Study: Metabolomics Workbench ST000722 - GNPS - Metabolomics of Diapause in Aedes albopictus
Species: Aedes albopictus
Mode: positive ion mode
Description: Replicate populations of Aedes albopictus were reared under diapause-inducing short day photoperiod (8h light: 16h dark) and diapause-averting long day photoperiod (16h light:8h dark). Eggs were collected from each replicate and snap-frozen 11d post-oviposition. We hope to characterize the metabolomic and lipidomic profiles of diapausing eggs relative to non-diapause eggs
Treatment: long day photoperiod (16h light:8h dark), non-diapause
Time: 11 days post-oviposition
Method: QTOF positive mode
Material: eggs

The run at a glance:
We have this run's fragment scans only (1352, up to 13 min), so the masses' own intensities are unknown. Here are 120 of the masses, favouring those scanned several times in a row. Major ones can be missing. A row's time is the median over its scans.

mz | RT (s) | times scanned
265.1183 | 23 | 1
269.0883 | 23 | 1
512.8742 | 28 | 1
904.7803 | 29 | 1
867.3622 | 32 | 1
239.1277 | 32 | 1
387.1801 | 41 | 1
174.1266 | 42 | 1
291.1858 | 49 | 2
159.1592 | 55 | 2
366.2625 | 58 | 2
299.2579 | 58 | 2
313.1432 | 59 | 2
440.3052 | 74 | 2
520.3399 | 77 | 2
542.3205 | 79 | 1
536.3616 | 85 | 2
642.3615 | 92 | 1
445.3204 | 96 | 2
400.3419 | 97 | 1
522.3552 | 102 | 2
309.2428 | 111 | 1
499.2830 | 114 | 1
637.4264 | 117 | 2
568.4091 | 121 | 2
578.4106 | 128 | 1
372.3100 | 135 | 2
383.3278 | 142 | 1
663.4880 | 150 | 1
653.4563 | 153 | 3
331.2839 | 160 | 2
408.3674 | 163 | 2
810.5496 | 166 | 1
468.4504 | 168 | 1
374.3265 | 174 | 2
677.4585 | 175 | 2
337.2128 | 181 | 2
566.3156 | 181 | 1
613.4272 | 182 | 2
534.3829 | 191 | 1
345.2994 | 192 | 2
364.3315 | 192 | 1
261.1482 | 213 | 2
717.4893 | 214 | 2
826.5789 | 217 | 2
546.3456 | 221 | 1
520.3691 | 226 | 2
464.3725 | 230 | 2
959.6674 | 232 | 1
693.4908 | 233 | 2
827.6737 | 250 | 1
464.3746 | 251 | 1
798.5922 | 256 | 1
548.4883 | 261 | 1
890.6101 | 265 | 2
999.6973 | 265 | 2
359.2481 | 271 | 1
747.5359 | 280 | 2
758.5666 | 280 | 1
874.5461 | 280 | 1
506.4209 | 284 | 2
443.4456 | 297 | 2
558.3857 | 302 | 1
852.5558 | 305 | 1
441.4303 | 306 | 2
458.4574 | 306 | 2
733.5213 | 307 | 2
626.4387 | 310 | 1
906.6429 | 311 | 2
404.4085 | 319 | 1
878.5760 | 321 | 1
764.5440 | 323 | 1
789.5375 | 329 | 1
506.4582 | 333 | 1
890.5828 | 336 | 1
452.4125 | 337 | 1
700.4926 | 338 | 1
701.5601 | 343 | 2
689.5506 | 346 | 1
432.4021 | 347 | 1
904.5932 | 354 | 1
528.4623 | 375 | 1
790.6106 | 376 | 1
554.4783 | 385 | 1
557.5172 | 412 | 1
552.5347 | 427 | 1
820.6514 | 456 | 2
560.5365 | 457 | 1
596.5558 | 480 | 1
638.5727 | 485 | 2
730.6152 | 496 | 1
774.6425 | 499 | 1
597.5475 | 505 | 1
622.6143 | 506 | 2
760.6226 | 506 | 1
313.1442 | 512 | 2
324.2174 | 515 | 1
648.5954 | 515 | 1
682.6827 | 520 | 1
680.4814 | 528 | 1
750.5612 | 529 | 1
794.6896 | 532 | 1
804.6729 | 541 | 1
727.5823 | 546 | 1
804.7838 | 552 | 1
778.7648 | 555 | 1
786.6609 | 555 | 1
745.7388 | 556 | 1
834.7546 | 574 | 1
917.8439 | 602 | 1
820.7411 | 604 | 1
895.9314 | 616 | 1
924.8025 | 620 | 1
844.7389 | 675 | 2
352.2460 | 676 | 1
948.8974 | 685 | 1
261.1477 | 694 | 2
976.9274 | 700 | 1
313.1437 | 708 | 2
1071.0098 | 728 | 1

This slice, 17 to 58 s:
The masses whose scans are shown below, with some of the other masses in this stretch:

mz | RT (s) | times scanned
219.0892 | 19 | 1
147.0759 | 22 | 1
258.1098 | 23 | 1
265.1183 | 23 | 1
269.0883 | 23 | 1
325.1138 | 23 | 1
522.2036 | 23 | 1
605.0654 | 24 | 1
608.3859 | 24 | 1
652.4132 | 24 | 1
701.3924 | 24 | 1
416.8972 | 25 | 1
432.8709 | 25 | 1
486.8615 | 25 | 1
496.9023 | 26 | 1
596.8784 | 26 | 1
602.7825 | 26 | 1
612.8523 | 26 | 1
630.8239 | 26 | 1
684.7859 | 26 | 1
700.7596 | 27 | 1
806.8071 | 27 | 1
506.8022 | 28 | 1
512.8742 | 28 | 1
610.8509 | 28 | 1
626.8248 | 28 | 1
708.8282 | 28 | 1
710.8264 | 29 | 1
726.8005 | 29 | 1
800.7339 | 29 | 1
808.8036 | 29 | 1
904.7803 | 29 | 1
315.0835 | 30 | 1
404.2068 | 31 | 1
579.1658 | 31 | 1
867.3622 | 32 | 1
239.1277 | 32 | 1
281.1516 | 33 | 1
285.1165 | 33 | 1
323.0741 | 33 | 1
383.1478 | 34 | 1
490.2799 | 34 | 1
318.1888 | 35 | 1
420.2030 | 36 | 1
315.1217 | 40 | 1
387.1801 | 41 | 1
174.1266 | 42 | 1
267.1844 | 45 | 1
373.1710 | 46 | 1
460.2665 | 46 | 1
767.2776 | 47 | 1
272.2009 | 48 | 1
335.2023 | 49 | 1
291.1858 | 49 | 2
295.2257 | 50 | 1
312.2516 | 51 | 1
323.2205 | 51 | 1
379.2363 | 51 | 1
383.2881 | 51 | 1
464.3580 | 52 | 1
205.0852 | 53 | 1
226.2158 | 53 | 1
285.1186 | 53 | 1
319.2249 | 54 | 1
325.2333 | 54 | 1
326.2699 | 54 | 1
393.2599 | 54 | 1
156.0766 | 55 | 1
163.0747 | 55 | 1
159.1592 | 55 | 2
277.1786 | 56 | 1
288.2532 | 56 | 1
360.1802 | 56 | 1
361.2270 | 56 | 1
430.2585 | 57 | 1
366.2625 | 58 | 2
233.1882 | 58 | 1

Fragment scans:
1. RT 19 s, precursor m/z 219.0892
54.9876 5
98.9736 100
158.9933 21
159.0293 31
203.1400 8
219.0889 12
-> Reads as metal adduct ion. Estimated probability 0.71.

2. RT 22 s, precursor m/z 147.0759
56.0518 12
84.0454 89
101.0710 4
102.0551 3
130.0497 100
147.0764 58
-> C5H10N2O3, seen as [M+H]+; assigned to Glutamine, NC(=O)CCC(N)C(=O)O. Estimated probability 0.91. Class: Carboxylic acids and derivatives.
Possible structures for C5H10N2O3 [M+H]+ (probability): Glutamine, NC(=O)CCC(N)C(=O)O 91% | not listed 9%
Assigned peaks: 84.0454 C4H6NO+ (loss of CH5NO2) | 130.0497 C5H8NO3+ (loss of NH3) | 147.0764 precursor

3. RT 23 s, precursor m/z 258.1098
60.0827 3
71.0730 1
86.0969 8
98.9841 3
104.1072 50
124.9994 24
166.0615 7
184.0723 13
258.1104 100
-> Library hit: Glycero-3-phosphocholine; C8H20NO6P; [M+H]+; C[N+](C)(C)CCOP(=O)([O-])OCC(O)CO. Class: Lipids and lipid-like molecules / Glycerophospholipids.
Assigned peaks: 86.0969 C5H12N+ | 98.9841 H4O4P+ | 104.1072 C5H14NO+ choline | 124.9994 C2H6O4P+ | 166.0615 C5H13NO3P+ (piece *P(=O)([O-])OCC[N+](C)(C)C) | 184.0723 C5H15NO4P+ phosphocholine head group | 258.1104 precursor

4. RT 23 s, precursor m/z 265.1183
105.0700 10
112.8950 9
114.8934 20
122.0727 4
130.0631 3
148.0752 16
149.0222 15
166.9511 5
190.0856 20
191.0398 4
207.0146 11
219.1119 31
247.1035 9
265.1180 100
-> Ion C13H17N2O4+, likely [M+H]+ of C13H16N2O4; structure open. Estimated probability 0.91.
Possible structures for C13H16N2O4 [M+H]+ (probability): O=C(O)CNC(=O)CC(=O)NCCc1ccccc1 (in silico) 22% | not listed 78%
Assigned peaks: 105.0700 C8H9+ | 122.0727 C8H10O+• | 148.0752 C9H10NO+ | 149.0222 C8H5O3+ | 190.0856 C11H12NO2+ (loss of C2H5NO2) | 219.1119 C12H15N2O2+ (loss of CH2O2) | 265.1180 precursor

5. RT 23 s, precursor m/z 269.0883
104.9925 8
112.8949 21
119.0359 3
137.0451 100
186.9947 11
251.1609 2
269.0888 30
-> [M+H]+ of C10H12N4O5; best candidate, uncertain: Inosine, O=c1nc[nH]c2c1ncn2C1OC(CO)C(O)C1O. Estimated probability 0.59.
Possible structures for C10H12N4O5 [M+H]+ (probability): Inosine, O=c1nc[nH]c2c1ncn2C1OC(CO)C(O)C1O 59% | Allopurinol riboside, OCC1OC(n2ncc3c(O)ncnc32)C(O)C1O 8% | not listed 33%
Assigned peaks: 137.0451 C5H5N4O+ | 269.0888 precursor

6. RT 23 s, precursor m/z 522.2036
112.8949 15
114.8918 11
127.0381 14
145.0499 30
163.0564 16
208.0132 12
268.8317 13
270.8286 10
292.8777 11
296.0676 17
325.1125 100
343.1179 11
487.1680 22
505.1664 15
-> The ion is C18H36NO16+. Estimated probability 0.97.
Assigned peaks: 127.0381 C6H7O3+ | 145.0499 C6H9O4+ | 325.1125 C12H21O10+ | 487.1680 C18H31O15+ (loss of H2O + NH3)

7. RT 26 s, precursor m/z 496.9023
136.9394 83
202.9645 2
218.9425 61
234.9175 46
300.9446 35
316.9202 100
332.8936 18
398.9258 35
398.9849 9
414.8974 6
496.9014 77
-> Reads as inorganic or metal-containing ion. Estimated probability 0.80.

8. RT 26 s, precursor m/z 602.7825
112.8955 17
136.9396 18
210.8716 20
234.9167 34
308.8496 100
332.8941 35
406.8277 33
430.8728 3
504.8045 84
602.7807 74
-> Reads as inorganic or metal-containing ion. Estimated probability 0.80.

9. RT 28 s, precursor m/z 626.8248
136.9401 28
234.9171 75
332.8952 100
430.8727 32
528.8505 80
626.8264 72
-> Reads as inorganic or metal-containing ion. Estimated probability 0.80.

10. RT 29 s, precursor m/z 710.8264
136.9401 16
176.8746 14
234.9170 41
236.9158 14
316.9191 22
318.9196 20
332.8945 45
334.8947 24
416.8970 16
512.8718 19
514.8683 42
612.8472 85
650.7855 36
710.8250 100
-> Likely salt cluster ion: C9H13O20PNa7K2+. Estimated probability 0.53.

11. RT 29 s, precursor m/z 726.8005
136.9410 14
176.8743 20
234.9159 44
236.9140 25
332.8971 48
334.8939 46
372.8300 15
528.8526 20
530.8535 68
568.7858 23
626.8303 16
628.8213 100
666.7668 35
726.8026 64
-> Likely salt cluster ion: C7H13O22P2Na6K2+. Estimated probability 0.54.

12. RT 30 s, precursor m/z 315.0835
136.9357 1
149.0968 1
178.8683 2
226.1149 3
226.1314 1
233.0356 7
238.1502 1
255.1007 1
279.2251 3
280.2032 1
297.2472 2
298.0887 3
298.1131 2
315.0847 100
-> Low-mass fragments fit 149.0968 C10H13O+. No confident formula. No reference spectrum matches.

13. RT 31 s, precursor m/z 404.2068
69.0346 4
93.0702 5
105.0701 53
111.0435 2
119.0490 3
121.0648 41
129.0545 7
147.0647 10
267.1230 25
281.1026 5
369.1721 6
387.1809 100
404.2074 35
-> Ion C22H30NO6+, likely [M+NH4]+ of C22H26O6; structure open. Estimated probability 0.99.
Possible structures for C22H26O6 [M+NH4]+ (probability): Cc1ccc(C2OC3COC(c4ccc(C)cc4)OC3C(C(O)CO)O2)cc1 47% | Cc1cccc(C2OC3COC(c4cccc(C)c4)OC3C(C(O)CO)O2)c1 6% | Cc1ccccc1C1OC2COC(c3ccccc3C)OC2C(C(O)CO)O1 5% | Cc1ccc(C2OCC(C3OC(c4ccc(C)cc4)OC3C(O)CO)O2)cc1 4% | not listed 38%
Assigned peaks: 93.0702 C7H9+ | 105.0701 C8H9+ | 121.0648 C8H9O+ | 129.0545 C6H9O3+ | 147.0647 C6H11O4+ | 267.1230 C14H19O5+ | 281.1026 C14H17O6+ | 387.1809 C22H27O6+ (loss of NH3) | 404.2074 precursor

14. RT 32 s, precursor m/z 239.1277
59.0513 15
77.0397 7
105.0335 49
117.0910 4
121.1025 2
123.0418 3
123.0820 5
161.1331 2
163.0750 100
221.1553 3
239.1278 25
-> Ion C13H19O4+, likely [M+H]+ of C13H18O4; structure open. Estimated probability 0.96. Class: Benzene and substituted derivatives.
Assigned peaks: 105.0335 C7H5O+ | 117.0910 C6H13O2+ | 163.0750 C10H11O2+ (loss of C3H8O2) | 239.1278 precursor

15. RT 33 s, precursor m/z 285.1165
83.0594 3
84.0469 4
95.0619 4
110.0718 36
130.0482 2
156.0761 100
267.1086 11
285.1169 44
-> Ion C11H17N4O5+, likely [M+H]+ of C11H16N4O5; structure open. Estimated probability 0.76.
Possible structures for C11H16N4O5 [M+H]+ (probability): gamma-Glu-His, NC(CCC(=O)NC(Cc1cnc[nH]1)C(=O)O)C(=O)O 12% | NC(CCC(=O)NC(Cc1ncc[nH]1)C(=O)O)C(=O)O (in silico) 3% | not listed 85%
Assigned peaks: 110.0718 C5H8N3+ | 156.0761 C6H10N3O2+ | 267.1086 C11H15N4O4+ (loss of H2O) | 285.1169 precursor

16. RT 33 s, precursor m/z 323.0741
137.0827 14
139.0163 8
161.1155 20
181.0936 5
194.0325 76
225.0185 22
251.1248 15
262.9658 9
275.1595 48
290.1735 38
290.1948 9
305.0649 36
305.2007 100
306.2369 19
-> Comes out with scan 15, and together they fit one molecule, C11H16N4O5, as [M+H]+ there and [M+K]+ here. The ion is then C11H16KN4O5+.

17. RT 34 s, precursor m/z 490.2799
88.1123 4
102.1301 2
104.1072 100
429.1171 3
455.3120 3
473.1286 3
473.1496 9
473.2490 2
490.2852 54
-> Low-mass fragments fit 104.1072 C5H14NO+. Commonly read as 104.1072 (choline), though other structures fit. Formula candidates: C27H40NO7+ 0.29. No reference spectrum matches.

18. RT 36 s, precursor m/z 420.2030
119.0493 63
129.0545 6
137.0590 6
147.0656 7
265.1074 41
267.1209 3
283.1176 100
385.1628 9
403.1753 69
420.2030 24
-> Losses from the precursor: NH3 to 403.1753. Formula candidates: C22H30NO7+ 0.64. The first would be C22H26O7 as [M+NH4]+. Assuming C22H30NO7+: peaks explained: 403.1753 C22H27O7+, 385.1628 C22H25O6+, 283.1176 C14H19O6+, 265.1074 C14H17O5+, 147.0656 C6H11O4+, 137.0590 C8H9O2+, 129.0545 C6H9O3+, 119.0493 C8H7O+. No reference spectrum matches.

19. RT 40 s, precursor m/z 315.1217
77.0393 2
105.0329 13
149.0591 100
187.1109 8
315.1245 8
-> [M+H]+ of C18H18O5, probably Diethylene glycol dibenzoate, O=C(OCCOCCOC(=O)c1ccccc1)c1ccccc1. Estimated probability 0.89. Class: Benzene and substituted derivatives.
Possible structures for C18H18O5 [M+H]+ (probability): Diethylene glycol dibenzoate, O=C(OCCOCCOC(=O)c1ccccc1)c1ccccc1 89% | not listed 11%
Assigned peaks: 105.0329 C7H5O+ benzoyl | 149.0591 C9H9O2+ (piece *CCOC(=O)c1ccccc1) | 187.1109 C13H15O+ | 315.1245 precursor

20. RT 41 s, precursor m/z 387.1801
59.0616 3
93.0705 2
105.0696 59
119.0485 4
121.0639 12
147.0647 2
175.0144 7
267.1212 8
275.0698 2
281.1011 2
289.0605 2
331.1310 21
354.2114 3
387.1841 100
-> Formula candidates: C22H27O6+ 0.70. Assuming C22H27O6+: assigned ions: 267.1212 C14H19O5+, 121.0639 C8H9O+, 119.0485 C8H7O+, 105.0696 C8H9+. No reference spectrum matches.

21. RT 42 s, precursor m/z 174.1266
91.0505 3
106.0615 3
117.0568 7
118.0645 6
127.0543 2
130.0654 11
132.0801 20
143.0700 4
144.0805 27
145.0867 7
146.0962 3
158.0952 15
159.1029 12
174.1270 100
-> The ion is C12H16N+. Estimated probability 1.00.
Possible structures for C12H15N [M+H]+ (probability): 2,2,4-Trimethyl-1,2-dihydroquinoline, CC1=CC(C)(C)Nc2ccccc21 19% | 2-ethyl-3-methyl-3,4-dihydroquinoline, CCC1=Nc2ccccc2CC1C 4% | 4-ethyl-2-methyl-1,2-dihydroquinoline, CCC1=CC(C)Nc2ccccc21 3% | not listed 74%
Assigned peaks: 117.0568 C8H7N+• | 118.0645 C8H8N+ (loss of C4H8) | 130.0654 C9H8N+ (loss of C3H8) | 132.0801 C9H10N+ (loss of C3H6) | 144.0805 C10H10N+ (loss of C2H6) | 146.0962 C10H12N+ (loss of C2H4) | 158.0952 C11H12N+ (loss of CH4) | 159.1029 C11H13N+• | 174.1270 precursor

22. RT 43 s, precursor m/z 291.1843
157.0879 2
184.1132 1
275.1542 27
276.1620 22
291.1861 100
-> Ion C20H23N2+, likely [M+H]+ of C20H22N2; structure open. Estimated probability 0.91.
Assigned peaks: 275.1542 C19H19N2+ (loss of CH4) | 276.1620 C19H20N2+• | 291.1861 precursor

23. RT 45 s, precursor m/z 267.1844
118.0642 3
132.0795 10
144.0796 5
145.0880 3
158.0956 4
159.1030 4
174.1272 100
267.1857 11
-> Ion C18H23N2+, likely [M+H]+ of C18H22N2; structure open. Estimated probability 0.82.
Possible structures for C18H22N2 [M+H]+ (probability): 1-benzyl-N-phenylpiperidin-4-amine, c1ccc(CN2CCC(Nc3ccccc3)CC2)cc1 22% | 3,4,4-trimethyl-N-phenyl-2,3-dihydro-1H-quinolin-2-amine, CC1C(Nc2ccccc2)Nc2ccccc2C1(C)C 5% | 1-(4-aminophenyl)-1,3,3-trimethyl-2H-inden-5-amine, CC1(C)CC(C)(c2ccc(N)cc2)c2ccc(N)cc21 4% | not listed 69%
Assigned peaks: 132.0795 C9H10N+ | 144.0796 C10H10N+ | 174.1272 C12H16N+ (loss of C6H7N) | 267.1857 precursor

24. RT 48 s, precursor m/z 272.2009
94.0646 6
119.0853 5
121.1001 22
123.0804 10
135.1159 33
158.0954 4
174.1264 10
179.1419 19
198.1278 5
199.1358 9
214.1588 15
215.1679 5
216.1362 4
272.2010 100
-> The ion is C18H26NO+. Estimated probability 0.99.
Assigned peaks: 94.0646 C6H8N+ | 119.0853 C9H11+ | 121.1001 C9H13+ | 123.0804 C8H11O+ | 135.1159 C10H15+ | 158.0954 C11H12N+ | 174.1264 C12H16N+ (loss of C6H10O) | 179.1419 C12H19O+ (loss of C6H7N) | 198.1278 C14H16N+ (loss of C4H10O) | 199.1358 C14H17N+• | 214.1588 C15H20N+ (loss of C3H6O) | 215.1679 C15H21N+• | 272.2010 precursor

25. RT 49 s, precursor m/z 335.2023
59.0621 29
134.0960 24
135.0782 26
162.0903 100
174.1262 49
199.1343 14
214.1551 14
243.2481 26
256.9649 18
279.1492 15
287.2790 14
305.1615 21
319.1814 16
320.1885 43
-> Low-mass fragments fit 134.0960 C9H12N+. No confident formula. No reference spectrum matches.

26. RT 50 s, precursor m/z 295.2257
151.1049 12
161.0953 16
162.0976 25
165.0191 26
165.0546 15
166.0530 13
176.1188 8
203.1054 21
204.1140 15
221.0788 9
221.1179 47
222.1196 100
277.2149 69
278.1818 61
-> The ion is C18H31O3+. This scan alone may not settle the call. Some main peaks are unassigned, so the spectrum may be mixed.

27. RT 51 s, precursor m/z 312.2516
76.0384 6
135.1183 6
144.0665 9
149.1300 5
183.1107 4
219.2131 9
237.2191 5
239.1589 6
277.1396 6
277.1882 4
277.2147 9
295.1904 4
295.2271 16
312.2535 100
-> Ion formula probably C18H34NO3+. This spectrum alone may not be enough to confirm it.

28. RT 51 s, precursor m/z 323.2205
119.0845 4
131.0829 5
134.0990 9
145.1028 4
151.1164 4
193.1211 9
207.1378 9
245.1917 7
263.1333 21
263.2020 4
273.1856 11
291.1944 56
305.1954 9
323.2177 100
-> Losses from the precursor: CH4O to 291.1944. No confident formula. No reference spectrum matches.

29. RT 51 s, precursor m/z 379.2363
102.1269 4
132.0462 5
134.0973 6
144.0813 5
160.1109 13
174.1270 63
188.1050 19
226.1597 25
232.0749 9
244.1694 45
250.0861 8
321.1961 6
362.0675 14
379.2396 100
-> Low-mass fragments fit 174.1270 C12H16N+, 144.0813 C10H10N+, 134.0973 C9H12N+, 102.1269 C6H16N+. No confident formula. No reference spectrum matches.

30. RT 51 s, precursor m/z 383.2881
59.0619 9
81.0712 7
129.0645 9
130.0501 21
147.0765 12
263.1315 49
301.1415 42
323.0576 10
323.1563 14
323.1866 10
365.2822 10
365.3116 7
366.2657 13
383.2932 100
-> Low-mass fragments fit 130.0501 C5H8NO3+. No confident formula. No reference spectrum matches.

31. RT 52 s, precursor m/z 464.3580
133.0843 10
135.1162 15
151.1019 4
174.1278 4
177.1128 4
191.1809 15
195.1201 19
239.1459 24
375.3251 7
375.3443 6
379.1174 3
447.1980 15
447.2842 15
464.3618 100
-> Low-mass fragments fit 174.1278 C12H16N+, 135.1162 C10H15+. No confident formula. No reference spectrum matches.

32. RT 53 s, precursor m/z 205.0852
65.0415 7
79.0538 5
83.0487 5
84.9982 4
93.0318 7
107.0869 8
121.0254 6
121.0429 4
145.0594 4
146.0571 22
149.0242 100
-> The ion is C12H13O3+. This scan alone may not settle the call.

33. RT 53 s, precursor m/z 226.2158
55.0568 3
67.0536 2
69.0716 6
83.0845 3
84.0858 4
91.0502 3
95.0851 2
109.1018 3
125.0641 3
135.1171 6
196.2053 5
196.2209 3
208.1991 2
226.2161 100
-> Losses from the precursor: CH2O to 196.2053. Low-mass fragments fit 109.1018 C8H13+, 95.0851 C7H11+, 83.0845 C6H11+, 67.0536 C5H7+. No confident formula. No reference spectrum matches.

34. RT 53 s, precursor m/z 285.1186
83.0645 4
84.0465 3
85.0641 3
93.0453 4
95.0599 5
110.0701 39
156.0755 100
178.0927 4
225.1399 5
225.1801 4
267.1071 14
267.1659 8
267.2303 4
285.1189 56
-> Ion C11H17N4O5+, likely [M+H]+ of C11H16N4O5; structure open. Estimated probability 0.74.
Possible structures for C11H16N4O5 [M+H]+ (probability): gamma-Glu-His, NC(CCC(=O)NC(Cc1cnc[nH]1)C(=O)O)C(=O)O 12% | NC(CCC(=O)NC(Cc1ncc[nH]1)C(=O)O)C(=O)O (in silico) 3% | not listed 85%
Assigned peaks: 95.0599 C5H7N2+ | 110.0701 C5H8N3+ | 156.0755 C6H10N3O2+ | 267.1071 C11H15N4O4+ (loss of H2O) | 285.1189 precursor

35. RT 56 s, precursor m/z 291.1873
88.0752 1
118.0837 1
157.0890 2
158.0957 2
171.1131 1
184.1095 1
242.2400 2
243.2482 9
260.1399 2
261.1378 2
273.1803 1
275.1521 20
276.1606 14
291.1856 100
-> Low-mass fragments fit 158.0957 C11H12N+, 88.0752 C4H10NO+. No confident formula. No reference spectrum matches.

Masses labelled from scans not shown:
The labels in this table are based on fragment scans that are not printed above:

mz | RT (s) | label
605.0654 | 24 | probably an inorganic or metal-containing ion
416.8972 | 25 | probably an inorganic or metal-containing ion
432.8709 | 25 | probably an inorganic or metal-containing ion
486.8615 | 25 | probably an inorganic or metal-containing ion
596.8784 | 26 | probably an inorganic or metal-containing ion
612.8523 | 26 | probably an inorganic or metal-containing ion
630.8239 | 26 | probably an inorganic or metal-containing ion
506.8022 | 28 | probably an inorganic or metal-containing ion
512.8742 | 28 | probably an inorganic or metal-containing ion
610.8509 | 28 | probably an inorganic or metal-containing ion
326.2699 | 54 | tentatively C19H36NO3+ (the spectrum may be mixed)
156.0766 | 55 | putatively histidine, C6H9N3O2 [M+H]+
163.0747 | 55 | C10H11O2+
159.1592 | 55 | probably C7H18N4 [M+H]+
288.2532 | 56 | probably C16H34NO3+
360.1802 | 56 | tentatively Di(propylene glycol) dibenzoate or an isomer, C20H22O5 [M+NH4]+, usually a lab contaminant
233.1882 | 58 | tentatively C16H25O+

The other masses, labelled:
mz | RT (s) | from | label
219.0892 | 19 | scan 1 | probably a metal adduct ion
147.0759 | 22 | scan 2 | Glutamine, C5H10N2O3 [M+H]+
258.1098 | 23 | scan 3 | putatively Glycero-3-phosphocholine, C8H20NO6P [M+H]+
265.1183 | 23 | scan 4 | probably C13H16N2O4 [M+H]+
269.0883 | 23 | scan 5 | tentatively Inosine, C10H12N4O5 [M+H]+
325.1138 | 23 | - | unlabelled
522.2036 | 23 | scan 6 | C18H36NO16+
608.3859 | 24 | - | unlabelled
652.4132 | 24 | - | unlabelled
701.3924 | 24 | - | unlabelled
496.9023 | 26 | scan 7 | probably an inorganic or metal-containing ion
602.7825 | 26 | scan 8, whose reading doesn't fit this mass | unlabelled
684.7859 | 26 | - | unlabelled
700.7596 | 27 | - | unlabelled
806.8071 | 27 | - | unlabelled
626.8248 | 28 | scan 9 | probably an inorganic or metal-containing ion
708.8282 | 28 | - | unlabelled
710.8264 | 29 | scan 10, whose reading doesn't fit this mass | unlabelled
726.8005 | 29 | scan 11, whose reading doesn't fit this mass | unlabelled
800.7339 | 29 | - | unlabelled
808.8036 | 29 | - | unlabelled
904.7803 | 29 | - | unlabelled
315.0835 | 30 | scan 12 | unlabelled
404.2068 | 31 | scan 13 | probably C22H26O6 [M+NH4]+
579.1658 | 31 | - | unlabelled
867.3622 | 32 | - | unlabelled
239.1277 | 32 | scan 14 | probably C13H18O4 [M+H]+
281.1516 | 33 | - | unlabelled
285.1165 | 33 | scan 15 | probably C11H16N4O5 [M+H]+
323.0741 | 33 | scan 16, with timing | probably [M+K]+ of the molecule that gives 285.1165 (C11H16N4O5)
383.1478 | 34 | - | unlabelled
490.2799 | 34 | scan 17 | unlabelled
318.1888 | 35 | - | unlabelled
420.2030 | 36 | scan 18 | unlabelled
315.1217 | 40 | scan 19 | likely Diethylene glycol dibenzoate, C18H18O5 [M+H]+, usually a lab contaminant
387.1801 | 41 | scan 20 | unlabelled
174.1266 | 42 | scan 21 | C12H16N+
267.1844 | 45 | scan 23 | probably C18H22N2 [M+H]+
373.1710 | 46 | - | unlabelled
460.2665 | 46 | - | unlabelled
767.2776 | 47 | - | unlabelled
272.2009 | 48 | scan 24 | C18H26NO+
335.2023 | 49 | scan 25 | unlabelled
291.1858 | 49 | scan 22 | probably C20H22N2 [M+H]+
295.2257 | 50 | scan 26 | probably C18H31O3+ (the spectrum may be mixed)
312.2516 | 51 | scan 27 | tentatively C18H34NO3+
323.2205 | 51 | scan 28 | unlabelled
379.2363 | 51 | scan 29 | unlabelled
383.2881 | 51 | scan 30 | unlabelled
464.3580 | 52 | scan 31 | unlabelled
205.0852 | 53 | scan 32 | probably C12H13O3+
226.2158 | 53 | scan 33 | unlabelled
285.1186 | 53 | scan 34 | probably C11H16N4O5 [M+H]+
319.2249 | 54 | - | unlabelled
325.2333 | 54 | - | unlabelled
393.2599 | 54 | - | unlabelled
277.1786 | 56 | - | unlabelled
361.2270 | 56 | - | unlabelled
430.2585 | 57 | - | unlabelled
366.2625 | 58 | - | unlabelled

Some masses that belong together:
- At 33 s, 2 masses probably come from one molecule, C11H16N4O5: 285.1165 [M+H]+ and 323.0741 [M+K]+.